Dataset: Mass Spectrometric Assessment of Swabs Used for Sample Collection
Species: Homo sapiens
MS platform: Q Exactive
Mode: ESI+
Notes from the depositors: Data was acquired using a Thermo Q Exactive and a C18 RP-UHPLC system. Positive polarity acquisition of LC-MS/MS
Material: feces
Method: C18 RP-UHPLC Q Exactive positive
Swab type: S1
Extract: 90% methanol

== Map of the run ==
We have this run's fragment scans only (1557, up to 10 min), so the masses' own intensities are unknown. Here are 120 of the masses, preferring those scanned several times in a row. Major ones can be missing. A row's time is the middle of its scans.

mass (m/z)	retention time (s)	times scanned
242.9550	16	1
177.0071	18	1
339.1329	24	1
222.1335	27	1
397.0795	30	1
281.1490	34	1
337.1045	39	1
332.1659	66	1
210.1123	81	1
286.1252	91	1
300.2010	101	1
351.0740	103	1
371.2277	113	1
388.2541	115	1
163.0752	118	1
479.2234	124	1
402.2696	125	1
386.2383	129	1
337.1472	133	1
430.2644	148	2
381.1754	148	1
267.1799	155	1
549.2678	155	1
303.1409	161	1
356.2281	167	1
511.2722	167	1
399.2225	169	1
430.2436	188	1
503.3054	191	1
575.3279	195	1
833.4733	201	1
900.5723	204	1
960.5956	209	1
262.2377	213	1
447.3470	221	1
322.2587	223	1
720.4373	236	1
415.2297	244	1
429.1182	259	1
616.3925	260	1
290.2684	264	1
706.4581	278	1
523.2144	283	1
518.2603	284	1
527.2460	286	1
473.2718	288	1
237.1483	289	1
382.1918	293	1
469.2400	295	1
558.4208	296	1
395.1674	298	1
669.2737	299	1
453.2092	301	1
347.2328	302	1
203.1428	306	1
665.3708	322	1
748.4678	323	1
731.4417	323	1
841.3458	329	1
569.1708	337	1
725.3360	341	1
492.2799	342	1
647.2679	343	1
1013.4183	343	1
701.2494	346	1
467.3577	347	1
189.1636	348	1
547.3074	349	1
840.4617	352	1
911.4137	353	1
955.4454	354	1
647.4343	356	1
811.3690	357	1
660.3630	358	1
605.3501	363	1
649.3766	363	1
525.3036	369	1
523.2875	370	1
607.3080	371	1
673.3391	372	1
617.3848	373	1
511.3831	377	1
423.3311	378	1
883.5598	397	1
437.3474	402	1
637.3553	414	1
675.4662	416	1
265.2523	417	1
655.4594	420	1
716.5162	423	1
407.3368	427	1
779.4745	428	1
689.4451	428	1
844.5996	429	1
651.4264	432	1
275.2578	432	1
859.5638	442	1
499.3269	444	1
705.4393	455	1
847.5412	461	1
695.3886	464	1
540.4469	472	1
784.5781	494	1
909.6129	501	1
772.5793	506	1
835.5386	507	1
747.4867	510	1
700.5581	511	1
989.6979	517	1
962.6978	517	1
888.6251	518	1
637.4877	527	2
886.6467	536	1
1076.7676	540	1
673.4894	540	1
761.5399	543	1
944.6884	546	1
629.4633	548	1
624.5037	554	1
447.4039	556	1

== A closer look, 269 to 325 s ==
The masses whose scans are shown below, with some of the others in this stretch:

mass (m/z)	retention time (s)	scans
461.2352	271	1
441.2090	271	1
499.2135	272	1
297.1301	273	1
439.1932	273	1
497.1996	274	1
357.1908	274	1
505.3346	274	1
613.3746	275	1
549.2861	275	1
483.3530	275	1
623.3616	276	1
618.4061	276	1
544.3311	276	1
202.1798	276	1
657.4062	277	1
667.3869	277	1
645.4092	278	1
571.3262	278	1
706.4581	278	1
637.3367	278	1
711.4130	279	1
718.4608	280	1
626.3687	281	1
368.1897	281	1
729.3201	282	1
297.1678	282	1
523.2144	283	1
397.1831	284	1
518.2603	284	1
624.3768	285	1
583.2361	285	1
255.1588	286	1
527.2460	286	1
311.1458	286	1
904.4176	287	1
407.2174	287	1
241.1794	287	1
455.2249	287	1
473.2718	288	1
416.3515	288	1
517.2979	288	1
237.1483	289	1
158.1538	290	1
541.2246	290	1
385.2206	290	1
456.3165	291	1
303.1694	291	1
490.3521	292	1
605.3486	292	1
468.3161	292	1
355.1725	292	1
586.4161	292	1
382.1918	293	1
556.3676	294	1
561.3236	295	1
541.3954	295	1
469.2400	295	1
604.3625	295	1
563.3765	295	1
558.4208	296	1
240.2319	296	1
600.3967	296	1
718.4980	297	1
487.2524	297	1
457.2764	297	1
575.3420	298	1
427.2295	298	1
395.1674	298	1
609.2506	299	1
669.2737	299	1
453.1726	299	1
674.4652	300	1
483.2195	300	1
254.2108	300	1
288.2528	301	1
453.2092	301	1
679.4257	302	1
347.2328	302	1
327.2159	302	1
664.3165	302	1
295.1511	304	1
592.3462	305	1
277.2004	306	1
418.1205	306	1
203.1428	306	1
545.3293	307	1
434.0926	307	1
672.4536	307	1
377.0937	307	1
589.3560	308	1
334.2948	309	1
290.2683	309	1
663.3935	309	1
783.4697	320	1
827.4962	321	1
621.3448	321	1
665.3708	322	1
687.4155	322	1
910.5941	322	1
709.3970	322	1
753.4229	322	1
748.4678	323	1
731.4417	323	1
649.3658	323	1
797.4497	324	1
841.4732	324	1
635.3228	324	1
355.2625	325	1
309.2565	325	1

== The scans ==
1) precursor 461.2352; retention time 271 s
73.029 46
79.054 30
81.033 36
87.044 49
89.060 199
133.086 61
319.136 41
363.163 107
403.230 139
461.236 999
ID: Tentative composition C20H38NaO10+.
Structure candidates for C20H38O10 [M+Na]+, most likely first: 18% CCCCCC(=O)OCCOCCOCCOCCOCCOCCOCC(=O)O | 82% not listed
Peak assignments: 73.029 = C3H5O2+ | 79.054 = C6H7+ | 81.033 = C5H5O+ | 87.044 = C4H7O2+ | 89.060 = C4H9O2+ | 319.136 = C12H24NaO8+ (C8H14O2 lost) | 363.163 = C14H28NaO9+ (C6H10O lost) | 403.230 = C18H36NaO8+ (C2H2O2 lost) | 461.236 = C20H38NaO10+ precursor

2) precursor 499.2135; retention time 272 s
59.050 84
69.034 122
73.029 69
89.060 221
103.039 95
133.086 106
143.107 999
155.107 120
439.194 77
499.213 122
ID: Small ions: 155.107 C9H15O2+, 143.107 C8H15O2+, 103.039 C4H7O3+, 89.060 C4H9O2+, 73.029 C3H5O2+, 69.034 C4H5O+, 59.050 C3H7O+. Formula candidates: C19H35N2O13+ 0.35.

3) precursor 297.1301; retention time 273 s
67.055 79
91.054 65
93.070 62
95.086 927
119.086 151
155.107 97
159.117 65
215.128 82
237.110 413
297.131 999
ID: Ion C13H22NaO6+, likely [M+Na]+ of C13H22O6; structure open.
Structure candidates for C13H22O6 [M+Na]+, most likely first: 5% (3,5-diacetyloxy-2,4-dimethylpentyl) acetate, CC(=O)OCC(C)C(OC(C)=O)C(C)COC(C)=O | 5% 2,2-bis(acetyloxymethyl)pentyl acetate, CCCC(COC(C)=O)(COC(C)=O)COC(C)=O | 4% 4,7-diacetyloxyheptyl acetate, CC(=O)OCCCC(CCCOC(C)=O)OC(C)=O | 86% not listed
Peak assignments: 67.055 = C5H7+ | 91.054 = C7H7+ | 93.070 = C7H9+ | 95.086 = C7H11+ | 119.086 = C9H11+ | 155.107 = C9H15O2+ (C4H7NaO4 lost) | 159.117 = C12H15+ | 215.128 = C11H19O4+ (C2H3NaO2 lost) | 237.110 = C11H18NaO4+ (C2H4O2 lost) | 297.131 = C13H22NaO6+ precursor

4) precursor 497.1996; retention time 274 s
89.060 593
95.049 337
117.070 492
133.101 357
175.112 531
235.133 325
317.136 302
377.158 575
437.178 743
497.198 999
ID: Tentative composition C22H34NaO11+.
Peak assignments: 89.060 = C4H9O2+ | 95.049 = C6H7O+ | 117.070 = C9H9+ | 175.112 = C12H15O+ | 235.133 = C14H19O3+ | 317.136 = C16H22NaO5+ (C6H12O6 lost) | 377.158 = C18H26NaO7+ (C4H8O4 lost) | 437.178 = C20H30NaO9+ (C2H4O2 lost) | 497.198 = C22H34NaO11+ precursor

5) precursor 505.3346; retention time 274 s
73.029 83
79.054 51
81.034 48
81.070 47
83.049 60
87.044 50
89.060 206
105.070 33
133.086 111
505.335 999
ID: Tentative composition C24H50NaO9+. This ion alone may not settle the call.
Peak assignments: 73.029 = C3H5O2+ | 79.054 = C6H7+ | 81.034 = C5H5O+ | 81.070 = C6H9+ | 83.049 = C5H7O+ | 87.044 = C4H7O2+ | 89.060 = C4H9O2+ | 105.070 = C8H9+ | 505.335 = C24H50NaO9+ precursor

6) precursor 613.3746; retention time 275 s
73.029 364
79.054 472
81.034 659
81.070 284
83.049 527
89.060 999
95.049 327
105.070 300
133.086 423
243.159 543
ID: Small ions: 105.070 C8H9+, 95.049 C6H7O+, 89.060 C4H9O2+, 83.049 C5H7O+, 81.070 C6H9+, 81.034 C5H5O+, 79.054 C6H7+, 73.029 C3H5O2+. Formula candidates: C36H53O8+ 0.20.

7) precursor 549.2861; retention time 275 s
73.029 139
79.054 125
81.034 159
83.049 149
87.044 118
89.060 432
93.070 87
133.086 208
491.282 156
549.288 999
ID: Ion C24H46NaO12+, likely [M+Na]+ of C24H46O12; structure open. This ion alone may not settle the call.
Peak assignments: 73.029 = C3H5O2+ | 79.054 = C6H7+ | 81.034 = C5H5O+ | 83.049 = C5H7O+ | 87.044 = C4H7O2+ | 89.060 = C4H9O2+ | 93.070 = C7H9+ | 491.282 = C22H44NaO10+ (C2H2O2 lost) | 549.288 = C24H46NaO12+ precursor

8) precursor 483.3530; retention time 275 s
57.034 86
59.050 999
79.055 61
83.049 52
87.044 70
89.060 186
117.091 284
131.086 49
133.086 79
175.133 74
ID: Level 3: C24H50O9 | [M+H]+ | PPG (8) or isomer | CC(O)COC(C)COC(C)COC(C)COC(C)COC(C)COC(C)COC(C)CO. Compound class: Organic oxygen compounds > Organooxygen compounds.
Peak assignments: 57.034 = C3H5O+ | 59.050 = C3H7O+ | 117.091 = C6H13O2+ | 175.133 = C9H19O3+

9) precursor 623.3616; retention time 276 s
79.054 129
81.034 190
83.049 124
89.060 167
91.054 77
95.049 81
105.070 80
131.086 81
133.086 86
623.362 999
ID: Ion C28H56NaO13+, likely [M+Na]+ of C28H56O13; structure open. This ion alone may not settle the call.
Peak assignments: 79.054 = C6H7+ | 81.034 = C5H5O+ | 83.049 = C5H7O+ | 89.060 = C4H9O2+ | 91.054 = C7H7+ | 95.049 = C6H7O+ | 105.070 = C8H9+ | 131.086 = C10H11+ | 623.362 = C28H56NaO13+ precursor

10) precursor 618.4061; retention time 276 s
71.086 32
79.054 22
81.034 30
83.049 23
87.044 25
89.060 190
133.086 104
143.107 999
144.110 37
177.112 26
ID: Comes out with scan 9, and the two masses fit one molecule, C28H56O13, as [M+Na]+ there and [M+NH4]+ here. Likely CCCCCC(=O)OCCOCCOCCOCCOCCOCCOCCOCCOCCOCCOCCO (C28H56O13, [M+NH4]+).
Structure candidates for C28H56O13 [M+NH4]+, most likely first: 72% CCCCCC(=O)OCCOCCOCCOCCOCCOCCOCCOCCOCCOCCOCCO | 3% CCC(C)(C)C(=O)OCCOCCOCCOCCOCCOCCOCCOCCOCCOCCOCCO | 25% not listed
Peak assignments: 89.060 = C4H9O2+ (*CCOCCO) | 143.107 = C8H15O2+ (*CCOC(=O)CCCCC)

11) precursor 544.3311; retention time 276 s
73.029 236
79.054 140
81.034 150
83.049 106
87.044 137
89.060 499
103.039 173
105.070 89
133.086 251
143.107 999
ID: Comes out with scan 7, and together they fit one molecule, C24H46O12, as [M+Na]+ there and [M+NH4]+ here. [M+NH4]+ of C24H46O12; a weak lead is CCCCCC(=O)OCCOCCOCCOCCOCCOCCOCCOCCOCC(=O)O or something close to it. Likely class: Carboxylic acids and derivatives.
Structure candidates for C24H46O12 [M+NH4]+, most likely first: 36% CCCCCC(=O)OCCOCCOCCOCCOCCOCCOCCOCCOCC(=O)O | 64% not listed
Peak assignments: 73.029 = C3H5O2+ | 79.054 = C6H7+ | 81.034 = C5H5O+ | 83.049 = C5H7O+ | 87.044 = C4H7O2+ | 89.060 = C4H9O2+ | 103.039 = C4H7O3+ | 105.070 = C8H9+ | 143.107 = C8H15O2+

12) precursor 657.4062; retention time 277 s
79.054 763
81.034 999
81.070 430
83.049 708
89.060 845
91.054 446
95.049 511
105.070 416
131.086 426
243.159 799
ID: Small ions: 131.086 C10H11+, 105.070 C8H9+, 95.049 C6H7O+, 91.054 C7H7+, 89.060 C4H9O2+, 83.049 C5H7O+, 81.070 C6H9+, 81.034 C5H5O+, 79.054 C6H7+. Formula candidates: C32H57N4O10+ 0.21; C31H61O14+ 0.19.

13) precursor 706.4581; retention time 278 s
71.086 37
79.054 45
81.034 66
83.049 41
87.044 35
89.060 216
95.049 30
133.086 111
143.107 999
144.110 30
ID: Ion C32H68NO15+, likely [M+NH4]+ of C32H64O15; structure open.
Structure candidates for C32H64O15 [M+NH4]+, most likely first: 18% CCCCCC(=O)OCCOCCOCCOCCOCCOCCOCCOCCOCCOCCOCCOCCOCCO (in silico) | 82% not listed
Peak assignments: 79.054 = C6H7+ | 81.034 = C5H5O+ | 83.049 = C5H7O+ | 89.060 = C4H9O2+ | 143.107 = C8H15O2+

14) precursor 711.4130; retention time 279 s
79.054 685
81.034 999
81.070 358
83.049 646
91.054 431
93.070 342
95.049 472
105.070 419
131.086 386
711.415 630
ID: Comes out with scan 13, and together they fit one molecule, C32H64O15, as [M+NH4]+ there and [M+Na]+ here. So this ion is probably C32H64NaO15+.
Peak assignments: 79.054 = C6H7+ | 81.034 = C5H5O+ | 81.070 = C6H9+ | 83.049 = C5H7O+ | 91.054 = C7H7+ | 93.070 = C7H9+ | 95.049 = C6H7O+ | 105.070 = C8H9+ | 131.086 = C10H11+ | 711.415 = C32H64NaO15+ precursor

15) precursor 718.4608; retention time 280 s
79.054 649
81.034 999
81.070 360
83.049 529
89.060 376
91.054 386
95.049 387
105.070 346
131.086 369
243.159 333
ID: Small ions: 131.086 C10H11+, 105.070 C8H9+, 95.049 C6H7O+, 91.054 C7H7+, 89.060 C4H9O2+, 83.049 C5H7O+, 81.070 C6H9+, 81.034 C5H5O+, 79.054 C6H7+. Formula candidates: C37H65N3NaO9+ 0.18.

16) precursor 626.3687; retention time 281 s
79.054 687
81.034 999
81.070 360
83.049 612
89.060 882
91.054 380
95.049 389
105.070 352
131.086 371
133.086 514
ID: Formula candidates: C36H52NO8+ 0.78. If C36H52NO8+: fragments: 131.086 C10H11+, 105.070 C8H9+, 95.049 C6H7O+, 91.054 C7H7+, 83.049 C5H7O+, 81.070 C6H9+, 81.034 C5H5O+, 79.054 C6H7+.

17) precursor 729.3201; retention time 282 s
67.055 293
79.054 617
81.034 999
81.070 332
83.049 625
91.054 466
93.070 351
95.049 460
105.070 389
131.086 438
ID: Small ions: 131.086 C10H11+, 105.070 C8H9+, 95.049 C6H7O+, 93.070 C7H9+, 91.054 C7H7+, 83.049 C5H7O+, 81.070 C6H9+, 81.034 C5H5O+, 79.054 C6H7+, 67.055 C5H7+.

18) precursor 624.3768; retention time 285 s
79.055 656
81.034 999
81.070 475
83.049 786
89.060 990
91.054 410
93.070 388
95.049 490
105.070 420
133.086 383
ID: Small ions: 105.070 C8H9+, 95.049 C6H7O+, 93.070 C7H9+, 91.054 C7H7+, 89.060 C4H9O2+, 83.049 C5H7O+, 81.070 C6H9+, 81.034 C5H5O+, 79.055 C6H7+.

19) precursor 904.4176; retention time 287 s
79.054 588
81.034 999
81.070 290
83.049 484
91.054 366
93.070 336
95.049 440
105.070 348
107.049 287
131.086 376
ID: Small ions: 131.086 C10H11+, 107.049 C7H7O+, 105.070 C8H9+, 95.049 C6H7O+, 93.070 C7H9+, 91.054 C7H7+, 83.049 C5H7O+, 81.070 C6H9+, 81.034 C5H5O+, 79.054 C6H7+.

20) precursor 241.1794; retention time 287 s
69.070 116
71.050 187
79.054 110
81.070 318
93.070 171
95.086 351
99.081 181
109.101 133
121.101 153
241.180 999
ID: Level 3: related to FA 18:3;O, with -C4H6 (-54.0470 Da). 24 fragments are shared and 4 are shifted. Likely C14H24O3, observed as [M+H]+. The scaffold is a hypothesis.
Peak assignments: 69.070 = C5H9+ (C9H16O3 lost) | 71.050 = C4H7O+ (C10H18O2 lost) | 79.054 = C6H7+ (C8H18O3 lost) | 81.070 = C6H9+ (C8H16O3 lost) | 93.070 = C7H9+ (C7H16O3 lost) | 95.086 = C7H11+ (C7H14O3 lost) | 99.081 = C6H11O+ (C8H14O2 lost) | 109.101 = C8H13+ (C6H12O3 lost) | 121.101 = C9H13+ (C5H12O3 lost) | 241.180 = C14H25O3+ precursor

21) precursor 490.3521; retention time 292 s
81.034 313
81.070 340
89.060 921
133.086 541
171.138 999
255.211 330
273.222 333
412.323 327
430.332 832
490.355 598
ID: Tentative composition C29H48NO5+.
Peak assignments: 81.034 = C5H5O+ | 81.070 = C6H9+ | 171.138 = C10H19O2+ | 255.211 = C19H27+ | 273.222 = C19H29O+ | 412.323 = C27H42NO2+ (C2H6O3 lost) | 430.332 = C27H44NO3+ (C2H4O2 lost) | 490.355 = C29H48NO5+ precursor

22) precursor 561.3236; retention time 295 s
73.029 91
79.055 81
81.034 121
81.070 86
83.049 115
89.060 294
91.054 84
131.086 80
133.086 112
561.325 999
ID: Ion C26H50NaO11+, likely [M+Na]+ of C26H50O11; structure open. This ion alone may not settle the call.
Peak assignments: 73.029 = C3H5O2+ | 79.055 = C6H7+ | 81.034 = C5H5O+ | 81.070 = C6H9+ | 83.049 = C5H7O+ | 89.060 = C4H9O2+ | 91.054 = C7H7+ | 131.086 = C10H11+ | 561.325 = C26H50NaO11+ precursor

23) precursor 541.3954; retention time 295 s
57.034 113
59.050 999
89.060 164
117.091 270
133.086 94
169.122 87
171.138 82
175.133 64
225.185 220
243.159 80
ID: Likely PPG (9), CC(O)COC(C)COC(C)COC(C)COC(C)COC(C)COC(C)COC(C)COC(C)CO or a close isomer (C27H56O10, [M+H]+). Likely class: Organooxygen compounds.
Structure candidates for C27H56O10 [M+H]+, most likely first: 42% PPG (9), CC(O)COC(C)COC(C)COC(C)COC(C)COC(C)COC(C)COC(C)COC(C)CO | 58% not listed
Peak assignments: 57.034 = C3H5O+ | 59.050 = C3H7O+ | 89.060 = C4H9O2+ | 117.091 = C6H13O2+ | 169.122 = C10H17O2+ | 171.138 = C10H19O2+ | 175.133 = C9H19O3+ | 225.185 = C14H25O2+ | 243.159 = C13H23O4+

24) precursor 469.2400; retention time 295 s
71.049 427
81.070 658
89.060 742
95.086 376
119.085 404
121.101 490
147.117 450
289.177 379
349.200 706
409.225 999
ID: Precursor loses C6H12O6 to 289.177. Small ions: 147.117 C11H15+, 121.101 C9H13+, 119.085 C9H11+, 95.086 C7H11+, 89.060 C4H9O2+, 81.070 C6H9+, 71.049 C4H7O+.

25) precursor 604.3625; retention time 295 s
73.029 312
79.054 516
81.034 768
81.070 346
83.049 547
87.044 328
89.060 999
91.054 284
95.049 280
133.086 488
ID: Small ions: 95.049 C6H7O+, 91.054 C7H7+, 89.060 C4H9O2+, 87.044 C4H7O2+, 83.049 C5H7O+, 81.070 C6H9+, 81.034 C5H5O+, 79.054 C6H7+, 73.029 C3H5O2+.

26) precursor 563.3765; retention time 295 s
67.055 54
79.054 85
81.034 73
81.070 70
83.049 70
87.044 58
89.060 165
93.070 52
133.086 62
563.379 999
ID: Comes out with scan 23, and the two masses fit one molecule, C27H56O10, as [M+H]+ there and [M+Na]+ here. Likely PPG (9), CC(O)COC(C)COC(C)COC(C)COC(C)COC(C)COC(C)COC(C)COC(C)CO (C27H56O10, [M+Na]+). This ion alone may not settle the call.
Peak assignments: 67.055 = C5H7+ | 79.054 = C6H7+ | 81.034 = C5H5O+ | 81.070 = C6H9+ | 83.049 = C5H7O+ | 87.044 = C4H7O2+ | 89.060 = C4H9O2+ (*COC(C)CO) | 93.070 = C7H9+ | 563.379 = C27H56NaO10+ precursor

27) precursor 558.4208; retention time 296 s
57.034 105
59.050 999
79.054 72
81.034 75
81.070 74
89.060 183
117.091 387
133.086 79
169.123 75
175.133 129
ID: Comes out with scan 23, and the two masses fit one molecule, C27H56O10, as [M+H]+ there and [M+NH4]+ here. Likely PPG (9), CC(O)COC(C)COC(C)COC(C)COC(C)COC(C)COC(C)COC(C)COC(C)CO (C27H56O10, [M+NH4]+). Likely class: Organooxygen compounds.
Structure candidates for C27H56O10 [M+NH4]+, most likely first: 82% PPG (9), CC(O)COC(C)COC(C)COC(C)COC(C)COC(C)COC(C)COC(C)COC(C)CO | 18% not listed
Peak assignments: 57.034 = C3H5O+ | 59.050 = C3H7O+ | 79.054 = C6H7+ | 81.034 = C5H5O+ | 81.070 = C6H9+ | 89.060 = C4H9O2+ (*COC(C)CO) | 117.091 = C6H13O2+ | 169.123 = C10H17O2+ | 175.133 = C9H19O3+

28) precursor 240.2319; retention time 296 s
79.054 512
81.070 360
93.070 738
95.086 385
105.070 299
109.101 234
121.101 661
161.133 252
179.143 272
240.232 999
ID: Tentative composition C15H30NO+.
Peak assignments: 79.054 = C6H7+ | 81.070 = C6H9+ (C9H21NO lost) | 93.070 = C7H9+ | 95.086 = C7H11+ (C8H19NO lost) | 105.070 = C8H9+ | 109.101 = C8H13+ (C7H17NO lost) | 121.101 = C9H13+ | 240.232 = C15H30NO+ precursor

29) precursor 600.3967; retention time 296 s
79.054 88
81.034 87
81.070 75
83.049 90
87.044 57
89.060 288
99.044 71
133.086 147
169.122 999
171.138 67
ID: Ion C28H58NO12+, likely [M+NH4]+ of C28H54O12; structure open.
Peak assignments: 79.054 = C6H7+ | 81.034 = C5H5O+ | 81.070 = C6H9+ | 83.049 = C5H7O+ | 87.044 = C4H7O2+ | 89.060 = C4H9O2+ | 99.044 = C5H7O2+ | 169.122 = C10H17O2+ | 171.138 = C10H19O2+

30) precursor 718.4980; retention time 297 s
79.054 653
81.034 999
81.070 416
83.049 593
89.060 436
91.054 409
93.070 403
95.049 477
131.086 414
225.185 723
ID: Small ions: 131.086 C10H11+, 95.049 C6H7O+, 93.070 C7H9+, 91.054 C7H7+, 89.060 C4H9O2+, 83.049 C5H7O+, 81.070 C6H9+, 81.034 C5H5O+, 79.054 C6H7+.

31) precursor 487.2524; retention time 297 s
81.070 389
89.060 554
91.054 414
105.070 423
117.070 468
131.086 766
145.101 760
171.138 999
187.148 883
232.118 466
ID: Small ions: 171.138 C10H19O2+, 145.101 C11H13+, 131.086 C10H11+, 117.070 C9H9+, 105.070 C8H9+, 91.054 C7H7+, 89.060 C4H9O2+, 81.070 C6H9+. Formula candidates: C24H39O10+ 0.48.

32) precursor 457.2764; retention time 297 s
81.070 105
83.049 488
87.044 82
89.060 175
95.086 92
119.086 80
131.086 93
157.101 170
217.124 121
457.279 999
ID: Small ions: 157.101 C12H13+, 131.086 C10H11+, 119.086 C9H11+, 95.086 C7H11+, 89.060 C4H9O2+, 87.044 C4H7O2+, 83.049 C5H7O+, 81.070 C6H9+. Formula candidates: C22H42NaO8+ 0.17.

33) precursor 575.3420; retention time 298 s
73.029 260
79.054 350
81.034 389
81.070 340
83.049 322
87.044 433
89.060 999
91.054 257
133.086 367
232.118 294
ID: Tentative composition C29H51O11+. This spectrum alone may not be enough to confirm it.
Peak assignments: 73.029 = C3H5O2+ | 79.054 = C6H7+ | 81.034 = C5H5O+ | 81.070 = C6H9+ | 83.049 = C5H7O+ | 87.044 = C4H7O2+ | 89.060 = C4H9O2+ | 91.054 = C7H7+

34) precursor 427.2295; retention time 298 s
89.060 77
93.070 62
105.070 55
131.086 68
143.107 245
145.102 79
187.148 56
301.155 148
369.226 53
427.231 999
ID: Small ions: 145.102 C11H13+, 143.107 C8H15O2+, 131.086 C10H11+, 105.070 C8H9+, 93.070 C7H9+, 89.060 C4H9O2+.

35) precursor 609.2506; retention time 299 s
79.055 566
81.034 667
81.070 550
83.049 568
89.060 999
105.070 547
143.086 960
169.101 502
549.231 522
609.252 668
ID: Tentative composition C28H42NaO13+.
Peak assignments: 79.055 = C6H7+ | 81.034 = C5H5O+ | 81.070 = C6H9+ | 83.049 = C5H7O+ | 89.060 = C4H9O2+ | 105.070 = C8H9+ | 143.086 = C11H11+ | 169.101 = C13H13+ | 549.231 = C26H38NaO11+ (C2H4O2 lost) | 609.252 = C28H42NaO13+ precursor

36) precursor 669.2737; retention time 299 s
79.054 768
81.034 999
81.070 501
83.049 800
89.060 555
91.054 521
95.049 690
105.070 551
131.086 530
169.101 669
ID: Ion C30H46NaO15+, likely [M+Na]+ of C30H46O15; structure open. This ion alone may not settle the call.
Peak assignments: 79.054 = C6H7+ | 81.034 = C5H5O+ | 81.070 = C6H9+ | 83.049 = C5H7O+ | 89.060 = C4H9O2+ | 91.054 = C7H7+ | 95.049 = C6H7O+ | 105.070 = C8H9+ | 131.086 = C10H11+ | 169.101 = C13H13+

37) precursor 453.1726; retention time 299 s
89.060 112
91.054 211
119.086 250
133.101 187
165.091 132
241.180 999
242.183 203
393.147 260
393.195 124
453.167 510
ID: Small ions: 165.091 C10H13O2+, 119.086 C9H11+, 91.054 C7H7+, 89.060 C4H9O2+.

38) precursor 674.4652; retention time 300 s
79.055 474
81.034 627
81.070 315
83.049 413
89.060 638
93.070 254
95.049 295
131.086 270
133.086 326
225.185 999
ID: Small ions: 131.086 C10H11+, 95.049 C6H7O+, 93.070 C7H9+, 89.060 C4H9O2+, 83.049 C5H7O+, 81.070 C6H9+, 81.034 C5H5O+, 79.055 C6H7+.

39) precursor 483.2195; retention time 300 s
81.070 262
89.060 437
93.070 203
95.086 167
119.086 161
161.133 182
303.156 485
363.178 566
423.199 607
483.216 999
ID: Precursor loses C2H4O2 to 423.199, C6H12O6 to 303.156. Small ions: 161.133 C12H17+, 119.086 C9H11+, 95.086 C7H11+, 93.070 C7H9+, 89.060 C4H9O2+, 81.070 C6H9+. Formula candidates: C22H36NaO10+ 0.17.

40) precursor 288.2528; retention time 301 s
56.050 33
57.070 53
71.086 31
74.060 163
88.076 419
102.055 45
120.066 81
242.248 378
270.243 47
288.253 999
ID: Ion C16H34NO3+, likely [M+H]+ of C16H33NO3; structure open. Likely class: Carboxylic acids and derivatives.
Structure candidates for C16H33NO3 [M+H]+, most likely first: 25% 2-[dodecyl(2-hydroxyethyl)amino]acetic acid, CCCCCCCCCCCCN(CCO)CC(=O)O | 75% not listed
Peak assignments: 56.050 = C3H6N+ | 57.070 = C4H9+ | 71.086 = C5H11+ | 74.060 = C3H8NO+ | 88.076 = C4H10NO+ | 102.055 = C4H8NO2+ (C12H26O lost) | 120.066 = C4H10NO3+ (C12H24 lost) | 242.248 = C15H32NO+ (CH2O2 lost) | 270.243 = C16H32NO2+ (H2O lost) | 288.253 = C16H34NO3+ precursor

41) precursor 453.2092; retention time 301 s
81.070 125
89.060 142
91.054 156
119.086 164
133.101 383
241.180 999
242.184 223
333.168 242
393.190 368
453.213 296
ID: Precursor loses C2H4O2 to 393.190. Small ions: 119.086 C9H11+, 91.054 C7H7+, 89.060 C4H9O2+, 81.070 C6H9+. Formula candidates: C21H34NaO9+ 0.25.

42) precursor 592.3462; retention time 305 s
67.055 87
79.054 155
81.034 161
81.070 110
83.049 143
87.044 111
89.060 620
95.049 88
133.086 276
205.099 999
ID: Tentative composition C32H50NO9+.
Peak assignments: 67.055 = C5H7+ | 79.054 = C6H7+ | 81.034 = C5H5O+ | 81.070 = C6H9+ | 83.049 = C5H7O+ | 87.044 = C4H7O2+ | 95.049 = C6H7O+

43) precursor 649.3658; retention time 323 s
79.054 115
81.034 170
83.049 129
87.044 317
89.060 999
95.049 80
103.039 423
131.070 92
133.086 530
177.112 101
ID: Small ions: 131.070 C6H11O3+, 103.039 C4H7O3+, 95.049 C6H7O+, 89.060 C4H9O2+, 87.044 C4H7O2+, 83.049 C5H7O+, 81.034 C5H5O+, 79.054 C6H7+.

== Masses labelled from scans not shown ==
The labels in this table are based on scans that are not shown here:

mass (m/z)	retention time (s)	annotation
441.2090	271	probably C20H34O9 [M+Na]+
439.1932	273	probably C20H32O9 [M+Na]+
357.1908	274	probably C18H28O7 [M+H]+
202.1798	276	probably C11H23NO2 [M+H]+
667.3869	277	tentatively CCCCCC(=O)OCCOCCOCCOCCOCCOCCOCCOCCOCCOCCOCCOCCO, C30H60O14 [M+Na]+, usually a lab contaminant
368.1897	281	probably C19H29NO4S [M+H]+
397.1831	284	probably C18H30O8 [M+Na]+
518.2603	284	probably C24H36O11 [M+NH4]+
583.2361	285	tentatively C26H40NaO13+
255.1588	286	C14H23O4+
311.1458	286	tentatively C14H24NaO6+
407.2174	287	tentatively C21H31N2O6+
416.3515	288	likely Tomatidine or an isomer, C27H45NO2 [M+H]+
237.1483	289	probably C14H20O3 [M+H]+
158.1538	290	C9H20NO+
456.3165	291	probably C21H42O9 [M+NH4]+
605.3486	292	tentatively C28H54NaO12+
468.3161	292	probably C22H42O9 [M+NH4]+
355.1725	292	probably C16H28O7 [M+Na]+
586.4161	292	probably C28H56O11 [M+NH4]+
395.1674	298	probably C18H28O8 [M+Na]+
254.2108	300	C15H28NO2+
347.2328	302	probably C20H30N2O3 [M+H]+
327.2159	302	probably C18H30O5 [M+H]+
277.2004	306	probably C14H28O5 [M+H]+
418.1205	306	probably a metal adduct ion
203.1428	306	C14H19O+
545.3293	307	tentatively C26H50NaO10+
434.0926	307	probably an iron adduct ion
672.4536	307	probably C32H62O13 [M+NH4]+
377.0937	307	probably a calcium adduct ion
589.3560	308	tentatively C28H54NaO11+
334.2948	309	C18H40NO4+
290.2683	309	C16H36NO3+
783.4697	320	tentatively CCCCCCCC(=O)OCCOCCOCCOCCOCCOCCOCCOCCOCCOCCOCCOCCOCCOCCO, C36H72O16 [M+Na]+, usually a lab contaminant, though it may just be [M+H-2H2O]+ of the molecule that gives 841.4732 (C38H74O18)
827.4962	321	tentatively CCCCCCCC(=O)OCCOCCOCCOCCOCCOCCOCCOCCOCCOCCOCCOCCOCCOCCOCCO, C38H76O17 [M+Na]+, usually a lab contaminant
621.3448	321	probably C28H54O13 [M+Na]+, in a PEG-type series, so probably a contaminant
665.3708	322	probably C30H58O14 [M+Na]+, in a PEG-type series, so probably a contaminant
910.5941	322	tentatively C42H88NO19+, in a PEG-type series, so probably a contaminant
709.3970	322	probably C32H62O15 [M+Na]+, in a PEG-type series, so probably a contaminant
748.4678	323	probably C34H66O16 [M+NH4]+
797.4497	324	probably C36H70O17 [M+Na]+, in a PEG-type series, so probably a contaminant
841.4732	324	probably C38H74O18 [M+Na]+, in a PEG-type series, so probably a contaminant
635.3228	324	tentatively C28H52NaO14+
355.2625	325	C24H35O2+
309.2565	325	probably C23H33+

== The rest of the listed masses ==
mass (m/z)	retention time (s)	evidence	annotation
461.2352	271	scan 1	tentatively C20H38NaO10+
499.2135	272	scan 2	unlabelled
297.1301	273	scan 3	probably C13H22O6 [M+Na]+
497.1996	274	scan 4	tentatively C22H34NaO11+
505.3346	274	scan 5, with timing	probably [M+Na]+ of the molecule that gives 483.3530 (tentatively PPG (8) or an isomer), usually a lab contaminant
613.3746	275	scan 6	unlabelled
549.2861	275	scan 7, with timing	probably [M+Na]+ of the molecule that gives 544.3311 (tentatively CCCCCC(=O)OCCOCCOCCOCCOCCOCCOCCOCCOCC(=O)O or an isomer), usually a lab contaminant
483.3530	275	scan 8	tentatively PPG (8) or an isomer, C24H50O9 [M+H]+, usually a lab contaminant
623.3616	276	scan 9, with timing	probably [M+Na]+ of the molecule that gives 618.4061 (likely CCCCCC(=O)OCCOCCOCCOCCOCCOCCOCCOCCOCCOCCOCCO), usually a lab contaminant
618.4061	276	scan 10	likely CCCCCC(=O)OCCOCCOCCOCCOCCOCCOCCOCCOCCOCCOCCO, C28H56O13 [M+NH4]+, usually a lab contaminant
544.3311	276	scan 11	tentatively CCCCCC(=O)OCCOCCOCCOCCOCCOCCOCCOCCOCC(=O)O or an isomer, C24H46O12 [M+NH4]+, usually a lab contaminant
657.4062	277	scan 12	unlabelled
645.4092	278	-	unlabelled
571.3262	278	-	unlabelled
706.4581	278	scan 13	probably C32H64O15 [M+NH4]+
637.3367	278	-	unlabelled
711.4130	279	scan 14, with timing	probably [M+Na]+ of the molecule that gives 706.4581 (C32H64O15)
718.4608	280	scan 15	unlabelled
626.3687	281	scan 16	unlabelled
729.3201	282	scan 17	unlabelled
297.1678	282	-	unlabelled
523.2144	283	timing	probably [M+Na]+ of the molecule that gives 518.2603 (C24H36O11)
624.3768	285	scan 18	unlabelled
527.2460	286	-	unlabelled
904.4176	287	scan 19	unlabelled
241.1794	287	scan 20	probably C14H24O3 [M+H]+
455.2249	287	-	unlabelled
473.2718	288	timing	probably [M+Na]+ of the molecule that gives 468.3161 (C22H42O9)
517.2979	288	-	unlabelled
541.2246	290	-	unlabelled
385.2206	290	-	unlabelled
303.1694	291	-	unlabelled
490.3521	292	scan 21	tentatively C29H48NO5+
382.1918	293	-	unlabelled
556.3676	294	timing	probably [M+NH4]+ of the molecule that gives 561.3236 (C26H50O11)
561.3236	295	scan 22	probably C26H50O11 [M+Na]+
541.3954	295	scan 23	likely PPG (9) or an isomer, C27H56O10 [M+H]+, usually a lab contaminant
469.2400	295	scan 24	unlabelled
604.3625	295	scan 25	unlabelled
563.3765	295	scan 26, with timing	probably [M+Na]+ of the molecule that gives 541.3954 (likely PPG (9) or an isomer), usually a lab contaminant
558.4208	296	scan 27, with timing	probably [M+NH4]+ of the molecule that gives 541.3954 (likely PPG (9) or an isomer), usually a lab contaminant
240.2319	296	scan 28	tentatively C15H30NO+
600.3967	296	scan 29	probably C28H54O12 [M+NH4]+
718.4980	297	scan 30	unlabelled
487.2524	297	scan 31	unlabelled
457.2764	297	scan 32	unlabelled
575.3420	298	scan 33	tentatively C29H51O11+
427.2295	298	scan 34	unlabelled
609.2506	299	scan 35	tentatively C28H42NaO13+
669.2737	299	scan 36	probably C30H46O15 [M+Na]+
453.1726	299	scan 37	unlabelled
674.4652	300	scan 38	unlabelled
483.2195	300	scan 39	unlabelled
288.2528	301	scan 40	probably C16H33NO3 [M+H]+
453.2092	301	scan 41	unlabelled
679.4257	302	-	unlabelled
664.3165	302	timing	probably [M+NH4]+ of the molecule that gives 669.2737 (C30H46O15)
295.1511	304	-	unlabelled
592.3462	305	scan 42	tentatively C32H50NO9+
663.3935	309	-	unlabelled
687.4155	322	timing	probably [M+H]+ of the molecule that gives 709.3970 (C32H62O15), in a PEG-type series, so probably a contaminant
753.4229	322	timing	probably [M+Na]+ of the molecule that gives 748.4678 (C34H66O16)
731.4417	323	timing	probably [M+H]+ of the molecule that gives 748.4678 (C34H66O16)
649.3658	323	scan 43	unlabelled

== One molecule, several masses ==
- At 275 s, 2 masses probably come from one molecule, tentatively PPG (8) or an isomer (C24H50O9), usually a lab contaminant: 483.3530 [M+H]+ and 505.3346 [M+Na]+.
- At 276 s, 2 masses probably come from one molecule, likely CCCCCC(=O)OCCOCCOCCOCCOCCOCCOCCOCCOCCOCCOCCO (C28H56O13), usually a lab contaminant: 618.4061 [M+NH4]+ and 623.3616 [M+Na]+.
- At 276 s, 2 masses probably come from one molecule, tentatively CCCCCC(=O)OCCOCCOCCOCCOCCOCCOCCOCCOCC(=O)O or an isomer (C24H46O12), usually a lab contaminant: 544.3311 [M+NH4]+ and 549.2861 [M+Na]+.
- At 278 s, 2 masses probably come from one molecule, C32H64O15: 706.4581 [M+NH4]+ and 711.4130 [M+Na]+.
- At 284 s, 2 masses probably come from one molecule, C24H36O11: 518.2603 [M+NH4]+ and 523.2144 [M+Na]+.
- At 292 s, 2 masses probably come from one molecule, C22H42O9: 468.3161 [M+NH4]+ and 473.2718 [M+Na]+.
- At 295 s, 2 masses probably come from one molecule, C26H50O11: 561.3236 [M+Na]+ and 556.3676 [M+NH4]+.
- At 295 s, 3 masses probably come from one molecule, likely PPG (9) or an isomer (C27H56O10), usually a lab contaminant: 541.3954 [M+H]+, 563.3765 [M+Na]+ and 558.4208 [M+NH4]+.
- At 299 s, 2 masses probably come from one molecule, C30H46O15: 669.2737 [M+Na]+ and 664.3165 [M+NH4]+.
- At 322 s, 2 masses probably come from one molecule, C32H62O15, in a PEG-type series, so probably a contaminant: 709.3970 [M+Na]+ and 687.4155 [M+H]+.
- At 323 s, 3 masses probably come from one molecule, C34H66O16: 748.4678 [M+NH4]+, 731.4417 [M+H]+ and 753.4229 [M+Na]+.